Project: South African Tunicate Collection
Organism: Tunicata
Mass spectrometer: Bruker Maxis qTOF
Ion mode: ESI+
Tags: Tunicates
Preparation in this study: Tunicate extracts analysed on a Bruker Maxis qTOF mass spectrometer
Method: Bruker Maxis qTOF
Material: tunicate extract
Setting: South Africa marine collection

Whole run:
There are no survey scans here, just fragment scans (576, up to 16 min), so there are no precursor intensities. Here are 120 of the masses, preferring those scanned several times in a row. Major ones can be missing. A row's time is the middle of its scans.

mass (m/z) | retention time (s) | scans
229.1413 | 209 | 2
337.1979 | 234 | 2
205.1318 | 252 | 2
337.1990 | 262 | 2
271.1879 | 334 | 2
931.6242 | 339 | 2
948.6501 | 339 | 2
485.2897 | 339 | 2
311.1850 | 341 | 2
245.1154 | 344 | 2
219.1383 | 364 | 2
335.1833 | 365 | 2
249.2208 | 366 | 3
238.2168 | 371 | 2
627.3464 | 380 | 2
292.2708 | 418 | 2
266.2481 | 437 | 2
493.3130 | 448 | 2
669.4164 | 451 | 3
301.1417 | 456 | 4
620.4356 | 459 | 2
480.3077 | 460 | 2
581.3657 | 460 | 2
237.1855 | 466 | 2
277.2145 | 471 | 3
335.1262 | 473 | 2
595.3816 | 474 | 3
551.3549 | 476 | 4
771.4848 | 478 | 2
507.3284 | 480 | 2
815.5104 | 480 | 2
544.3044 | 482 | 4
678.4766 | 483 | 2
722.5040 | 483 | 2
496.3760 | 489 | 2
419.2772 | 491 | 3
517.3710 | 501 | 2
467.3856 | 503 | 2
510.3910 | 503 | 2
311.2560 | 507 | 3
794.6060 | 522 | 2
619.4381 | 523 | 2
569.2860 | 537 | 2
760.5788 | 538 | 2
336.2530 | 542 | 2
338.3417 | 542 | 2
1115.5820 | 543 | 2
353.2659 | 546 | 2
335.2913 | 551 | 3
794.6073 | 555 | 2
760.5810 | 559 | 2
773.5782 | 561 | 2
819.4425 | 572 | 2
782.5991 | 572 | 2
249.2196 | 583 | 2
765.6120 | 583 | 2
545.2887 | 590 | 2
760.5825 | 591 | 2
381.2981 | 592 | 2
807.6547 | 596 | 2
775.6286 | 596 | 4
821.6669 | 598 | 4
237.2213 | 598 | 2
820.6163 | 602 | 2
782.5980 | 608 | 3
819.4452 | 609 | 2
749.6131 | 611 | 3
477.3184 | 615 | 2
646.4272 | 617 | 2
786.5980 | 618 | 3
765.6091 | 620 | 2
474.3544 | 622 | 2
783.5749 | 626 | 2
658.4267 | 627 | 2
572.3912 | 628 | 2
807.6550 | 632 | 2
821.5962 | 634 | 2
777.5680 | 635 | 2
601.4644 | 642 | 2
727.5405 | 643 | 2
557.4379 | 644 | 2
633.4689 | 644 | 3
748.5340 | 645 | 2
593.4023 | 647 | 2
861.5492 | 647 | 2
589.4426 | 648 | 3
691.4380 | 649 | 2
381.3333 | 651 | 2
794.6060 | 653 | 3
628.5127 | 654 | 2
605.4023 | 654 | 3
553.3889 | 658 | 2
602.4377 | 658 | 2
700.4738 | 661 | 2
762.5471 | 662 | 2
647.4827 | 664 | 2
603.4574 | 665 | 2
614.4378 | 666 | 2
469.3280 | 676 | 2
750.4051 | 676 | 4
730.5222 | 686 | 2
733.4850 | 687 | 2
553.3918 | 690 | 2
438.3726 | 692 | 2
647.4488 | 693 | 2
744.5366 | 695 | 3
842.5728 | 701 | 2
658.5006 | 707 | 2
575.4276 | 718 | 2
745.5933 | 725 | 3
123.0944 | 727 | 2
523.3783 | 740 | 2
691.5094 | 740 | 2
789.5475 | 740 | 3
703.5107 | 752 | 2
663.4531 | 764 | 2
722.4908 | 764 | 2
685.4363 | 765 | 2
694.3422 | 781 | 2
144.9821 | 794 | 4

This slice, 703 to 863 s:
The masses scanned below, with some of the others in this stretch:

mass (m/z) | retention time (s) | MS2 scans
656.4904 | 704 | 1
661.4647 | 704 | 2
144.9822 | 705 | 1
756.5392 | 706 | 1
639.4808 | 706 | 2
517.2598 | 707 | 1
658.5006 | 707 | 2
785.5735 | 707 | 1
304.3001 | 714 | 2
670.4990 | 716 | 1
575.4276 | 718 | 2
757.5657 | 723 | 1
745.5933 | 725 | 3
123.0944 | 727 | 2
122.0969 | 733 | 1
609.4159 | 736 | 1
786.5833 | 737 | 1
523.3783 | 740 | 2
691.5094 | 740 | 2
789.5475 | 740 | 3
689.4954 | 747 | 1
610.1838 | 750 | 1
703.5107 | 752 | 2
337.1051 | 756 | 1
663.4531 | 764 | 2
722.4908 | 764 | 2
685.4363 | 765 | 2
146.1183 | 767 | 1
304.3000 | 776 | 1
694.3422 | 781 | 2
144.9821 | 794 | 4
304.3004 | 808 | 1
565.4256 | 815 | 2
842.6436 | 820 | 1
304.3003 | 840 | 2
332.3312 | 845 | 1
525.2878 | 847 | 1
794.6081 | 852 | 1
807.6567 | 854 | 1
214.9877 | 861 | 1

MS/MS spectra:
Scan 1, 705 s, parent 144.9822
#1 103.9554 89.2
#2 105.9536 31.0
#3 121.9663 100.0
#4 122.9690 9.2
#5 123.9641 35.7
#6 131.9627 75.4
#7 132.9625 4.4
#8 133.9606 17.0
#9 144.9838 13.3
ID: Likely inorganic or metal-containing ion. Estimated probability 0.80.

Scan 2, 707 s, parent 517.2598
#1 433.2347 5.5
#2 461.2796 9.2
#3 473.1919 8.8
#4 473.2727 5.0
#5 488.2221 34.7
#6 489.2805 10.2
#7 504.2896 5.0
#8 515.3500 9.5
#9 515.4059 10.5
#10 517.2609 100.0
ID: Ion formula probably C33H33N4O2+.

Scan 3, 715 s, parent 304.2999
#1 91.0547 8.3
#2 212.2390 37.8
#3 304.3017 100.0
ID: Benzododecinium, CCCCCCCCCCCC[N+](C)(C)Cc1ccccc1 or a close isomer (C21H38N, [M]+). Estimated probability 0.96. Likely class: Benzene and substituted derivatives.
Peak assignments:
  91.0547 C7H7+
  212.2390 C14H30N+ (C7H8 lost)
  304.3017 C21H38N+ (precursor)

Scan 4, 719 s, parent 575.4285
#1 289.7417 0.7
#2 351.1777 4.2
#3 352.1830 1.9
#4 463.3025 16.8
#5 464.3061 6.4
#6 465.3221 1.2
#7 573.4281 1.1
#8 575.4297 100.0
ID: C33H60NaO6+; most likely C33H60O6 as [M+Na]+. No structure assigned. This scan alone may not settle the call. Estimated probability 0.72.
Chance of each structure for C33H60O6 [M+Na]+:
  tris(2-ethylhexyl) cyclohexane-1,2,4-tricarboxylate, CCCCC(CC)COC(=O)C1CCC(C(=O)OCC(CC)CCCC)C(C(=O)OCC(CC)CCCC)C1 22%
  tris(2-ethylhexyl) cyclohexane-1,3,5-tricarboxylate, CCCCC(CC)COC(=O)C1CC(C(=O)OCC(CC)CCCC)CC(C(=O)OCC(CC)CCCC)C1 7%
  tris(2-ethylhexyl) cyclohexane-1,2,3-tricarboxylate, CCCCC(CC)COC(=O)C1CCCC(C(=O)OCC(CC)CCCC)C1C(=O)OCC(CC)CCCC 3%
  other 68%
Peak assignments:
  351.1777 C17H28NaO6+
  463.3025 C25H44NaO6+
  575.4297 C33H60NaO6+ (precursor)

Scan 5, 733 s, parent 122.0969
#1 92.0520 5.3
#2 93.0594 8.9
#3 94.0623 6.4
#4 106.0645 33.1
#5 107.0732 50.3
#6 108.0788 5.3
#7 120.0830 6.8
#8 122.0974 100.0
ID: C8H12N+; most likely C8H11N as [M+H]+. No structure assigned. Estimated probability 0.93.
Chance of each structure for C8H11N [M+H]+:
  2,4,6-Trimethylpyridine, Cc1cc(C)nc(C)c1 13%
  N,N-Dimethylaniline, CN(C)c1ccccc1 6%
  other 81%
Peak assignments:
  106.0645 C7H8N+ (CH4 lost)
  122.0974 C8H12N+ (precursor)

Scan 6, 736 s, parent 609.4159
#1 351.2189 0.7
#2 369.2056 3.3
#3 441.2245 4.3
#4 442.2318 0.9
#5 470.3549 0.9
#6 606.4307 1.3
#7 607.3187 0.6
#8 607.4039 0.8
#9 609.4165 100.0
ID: Ranked ion formulas (unconfirmed): C38H57O6+ 0.19. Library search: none.

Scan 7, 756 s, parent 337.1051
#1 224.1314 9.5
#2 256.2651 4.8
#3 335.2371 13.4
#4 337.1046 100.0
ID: Ion formula probably C18H18NaO5+. This scan alone may not settle the call.

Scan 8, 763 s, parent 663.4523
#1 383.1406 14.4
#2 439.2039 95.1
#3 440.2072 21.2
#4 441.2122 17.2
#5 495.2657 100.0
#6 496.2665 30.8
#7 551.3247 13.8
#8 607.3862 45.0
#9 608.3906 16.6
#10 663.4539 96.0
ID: [M+H]+, C42H63O4P, CC(C)(C)c1ccc(OP(=O)(Oc2ccc(C(C)(C)C)cc2C(C)(C)C)Oc2ccc(C(C)(C)C)cc2C(C)(C)C)c(C(C)(C)C)c1, Tris(2,4-di-tert-butylphenyl)phosphate [level 2]. Compound class: Organic acids and derivatives / Organic phosphoric acids and derivatives.
Peak assignments:
  383.1406 C22H24O4P+
  439.2039 C26H32O4P+
  495.2657 C30H40O4P+
  663.4539 C42H64O4P+ (precursor)

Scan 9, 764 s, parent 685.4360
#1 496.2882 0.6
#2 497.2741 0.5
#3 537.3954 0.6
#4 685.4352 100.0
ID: Appears at about the same time as scan 8, and together they fit one molecule, C42H63O4P, as [M+H]+ there and [M+Na]+ here. So this ion is probably C42H63NaO4P+.

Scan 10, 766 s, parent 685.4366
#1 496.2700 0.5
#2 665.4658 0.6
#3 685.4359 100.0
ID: Comes out with scan 8, and together they fit one molecule, C42H63O4P, as [M+H]+ there and [M+Na]+ here. So this ion is probably C42H63NaO4P+.

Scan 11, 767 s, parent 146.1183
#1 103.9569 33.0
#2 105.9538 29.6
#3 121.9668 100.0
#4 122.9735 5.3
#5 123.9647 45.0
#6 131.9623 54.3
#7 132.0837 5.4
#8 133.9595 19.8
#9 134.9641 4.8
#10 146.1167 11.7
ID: Likely inorganic or metal-containing ion. Estimated probability 0.80.

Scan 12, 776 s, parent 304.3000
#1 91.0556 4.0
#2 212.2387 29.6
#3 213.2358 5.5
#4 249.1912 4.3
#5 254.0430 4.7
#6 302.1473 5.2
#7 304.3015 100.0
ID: The ion is C21H38N+. Estimated probability 0.98. Likely class: Benzene and substituted derivatives. This scan alone may not settle the call.
Peak assignments:
  91.0556 C7H7+
  212.2387 C14H30N+ (C7H8 lost)
  304.3015 C21H38N+ (precursor)

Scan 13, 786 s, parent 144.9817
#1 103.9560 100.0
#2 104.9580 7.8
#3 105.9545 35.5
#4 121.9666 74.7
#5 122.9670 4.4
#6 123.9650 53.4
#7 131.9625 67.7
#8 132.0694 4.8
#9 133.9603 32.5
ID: Likely inorganic or metal-containing ion. Estimated probability 0.80.

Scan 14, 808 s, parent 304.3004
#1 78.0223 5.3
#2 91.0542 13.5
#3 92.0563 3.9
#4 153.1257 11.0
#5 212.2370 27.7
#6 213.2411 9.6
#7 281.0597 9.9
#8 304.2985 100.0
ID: The ion is C21H38N+. Estimated probability 0.98. Likely class: Benzene and substituted derivatives. This scan alone may not settle the call.
Peak assignments:
  91.0542 C7H7+
  212.2370 C14H30N+ (C7H8 lost)
  304.2985 C21H38N+ (precursor)

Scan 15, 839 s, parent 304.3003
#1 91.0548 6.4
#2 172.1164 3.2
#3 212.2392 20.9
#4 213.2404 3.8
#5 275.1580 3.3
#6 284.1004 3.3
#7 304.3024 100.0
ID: Benzododecinium, CCCCCCCCCCCC[N+](C)(C)Cc1ccccc1 or a close isomer (C21H38N, [M]+). Estimated probability 0.94. Likely class: Benzene and substituted derivatives.
Peak assignments:
  91.0548 C7H7+
  212.2392 C14H30N+ (C7H8 lost)
  304.3024 C21H38N+ (precursor)

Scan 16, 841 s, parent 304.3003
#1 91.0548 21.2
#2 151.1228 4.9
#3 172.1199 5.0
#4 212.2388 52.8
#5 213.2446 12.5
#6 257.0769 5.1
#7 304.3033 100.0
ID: Benzododecinium, CCCCCCCCCCCC[N+](C)(C)Cc1ccccc1 or a close isomer (C21H38N, [M]+). Estimated probability 0.95. Likely class: Benzene and substituted derivatives.
Peak assignments:
  91.0548 C7H7+
  212.2388 C14H30N+ (C7H8 lost)
  304.3033 C21H38N+ (precursor)

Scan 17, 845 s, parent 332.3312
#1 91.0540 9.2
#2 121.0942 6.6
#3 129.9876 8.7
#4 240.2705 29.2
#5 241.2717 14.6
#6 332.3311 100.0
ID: Likely Benzyl-dimethyl-tetradecylammonium, CCCCCCCCCCCCCC[N+](C)(C)Cc1ccccc1 or a close isomer (C23H42N, [M]+). Estimated probability 0.87. Likely class: Benzene and substituted derivatives.
Chance of each structure:
  Benzyl-dimethyl-tetradecylammonium, CCCCCCCCCCCCCC[N+](C)(C)Cc1ccccc1 as [M]+ 49%
  N-benzyl-14-methylpentadecan-1-amine, CC(C)CCCCCCCCCCCCCNCc1ccccc1 as [M+H]+ 9%
  N-benzylhexadecan-1-amine, CCCCCCCCCCCCCCCCNCc1ccccc1 as [M+H]+ 4%
  other 38%
Peak assignments:
  91.0540 C7H7+
  240.2705 C16H34N+ (C7H8 lost)
  332.3311 C23H42N+ (precursor)

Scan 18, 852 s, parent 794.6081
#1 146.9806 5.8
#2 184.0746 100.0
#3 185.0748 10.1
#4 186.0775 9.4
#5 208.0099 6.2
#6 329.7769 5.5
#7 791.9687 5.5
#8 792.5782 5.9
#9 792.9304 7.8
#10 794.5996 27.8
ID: C46H85NO7P+; most likely C46H84NO7P as [M+H]+. No structure assigned. Estimated probability 1.00. Likely class: Glycerophospholipids.

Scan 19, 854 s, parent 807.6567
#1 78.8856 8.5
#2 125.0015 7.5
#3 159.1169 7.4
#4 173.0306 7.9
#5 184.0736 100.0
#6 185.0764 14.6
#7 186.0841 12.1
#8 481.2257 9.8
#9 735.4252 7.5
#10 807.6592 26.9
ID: C44H92N2O8P+; most likely C44H88NO8P as [M+NH4]+. No structure assigned. This scan alone may not settle the call. Estimated probability 0.75.
Peak assignments:
  159.1169 C12H15+
  184.0736 C5H15NO4P+
  807.6592 C44H92N2O8P+ (precursor)

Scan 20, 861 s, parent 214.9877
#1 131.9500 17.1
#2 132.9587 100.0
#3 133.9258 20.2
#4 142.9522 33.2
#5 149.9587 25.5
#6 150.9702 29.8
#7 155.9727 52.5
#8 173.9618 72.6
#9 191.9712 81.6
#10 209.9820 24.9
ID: Likely inorganic or metal-containing ion. Estimated probability 0.80.

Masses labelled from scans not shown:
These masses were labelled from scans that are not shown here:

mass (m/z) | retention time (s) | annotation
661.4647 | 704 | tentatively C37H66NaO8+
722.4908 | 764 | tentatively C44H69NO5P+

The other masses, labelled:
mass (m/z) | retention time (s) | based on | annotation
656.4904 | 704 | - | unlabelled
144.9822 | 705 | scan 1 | probably an inorganic or metal-containing ion
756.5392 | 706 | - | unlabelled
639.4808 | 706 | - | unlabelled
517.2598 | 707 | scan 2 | tentatively C33H33N4O2+
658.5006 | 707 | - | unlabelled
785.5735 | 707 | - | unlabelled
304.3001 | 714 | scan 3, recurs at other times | Benzododecinium or an isomer, C21H38N [M]+, usually a lab contaminant (perhaps background, or a peak's tail)
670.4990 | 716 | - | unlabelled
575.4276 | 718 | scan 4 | probably C33H60O6 [M+Na]+
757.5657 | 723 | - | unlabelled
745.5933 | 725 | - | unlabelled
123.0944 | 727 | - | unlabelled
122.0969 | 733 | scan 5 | probably C8H11N [M+H]+
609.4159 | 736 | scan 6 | unlabelled
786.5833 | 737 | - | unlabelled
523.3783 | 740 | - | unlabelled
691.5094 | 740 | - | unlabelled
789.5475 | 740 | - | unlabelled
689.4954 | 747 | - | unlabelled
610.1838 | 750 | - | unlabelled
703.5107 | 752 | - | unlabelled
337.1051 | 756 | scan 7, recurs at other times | tentatively C18H18NaO5+ (perhaps background, or a peak's tail)
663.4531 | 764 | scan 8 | putatively Tris(2,4-di-tert-butylphenyl)phosphate, C42H63O4P [M+H]+, usually a lab contaminant
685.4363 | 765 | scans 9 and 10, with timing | probably [M+Na]+ of the molecule that gives 663.4531 (putatively Tris(2,4-di-tert-butylphenyl)phosphate), usually a lab contaminant
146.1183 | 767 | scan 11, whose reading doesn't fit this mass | unlabelled
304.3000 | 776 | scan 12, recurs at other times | probably C21H38N+ (perhaps background, or a peak's tail)
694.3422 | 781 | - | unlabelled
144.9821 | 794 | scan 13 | probably an inorganic or metal-containing ion
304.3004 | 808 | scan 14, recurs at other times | probably C21H38N+ (perhaps background, or a peak's tail)
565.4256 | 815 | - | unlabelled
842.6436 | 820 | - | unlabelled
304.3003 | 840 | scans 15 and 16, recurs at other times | Benzododecinium or an isomer, C21H38N [M]+, usually a lab contaminant (perhaps background, or a peak's tail)
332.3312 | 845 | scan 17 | likely Benzyl-dimethyl-tetradecylammonium or an isomer, C23H42N [M]+, usually a lab contaminant
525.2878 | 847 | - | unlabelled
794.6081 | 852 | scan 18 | probably C46H84NO7P [M+H]+
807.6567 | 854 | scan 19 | probably C44H88NO8P [M+NH4]+
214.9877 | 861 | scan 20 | probably an inorganic or metal-containing ion

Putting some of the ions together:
- At 764 s, 2 masses probably come from one molecule, putatively Tris(2,4-di-tert-butylphenyl)phosphate (C42H63O4P), usually a lab contaminant: 663.4531 [M+H]+ and 685.4363 [M+Na]+.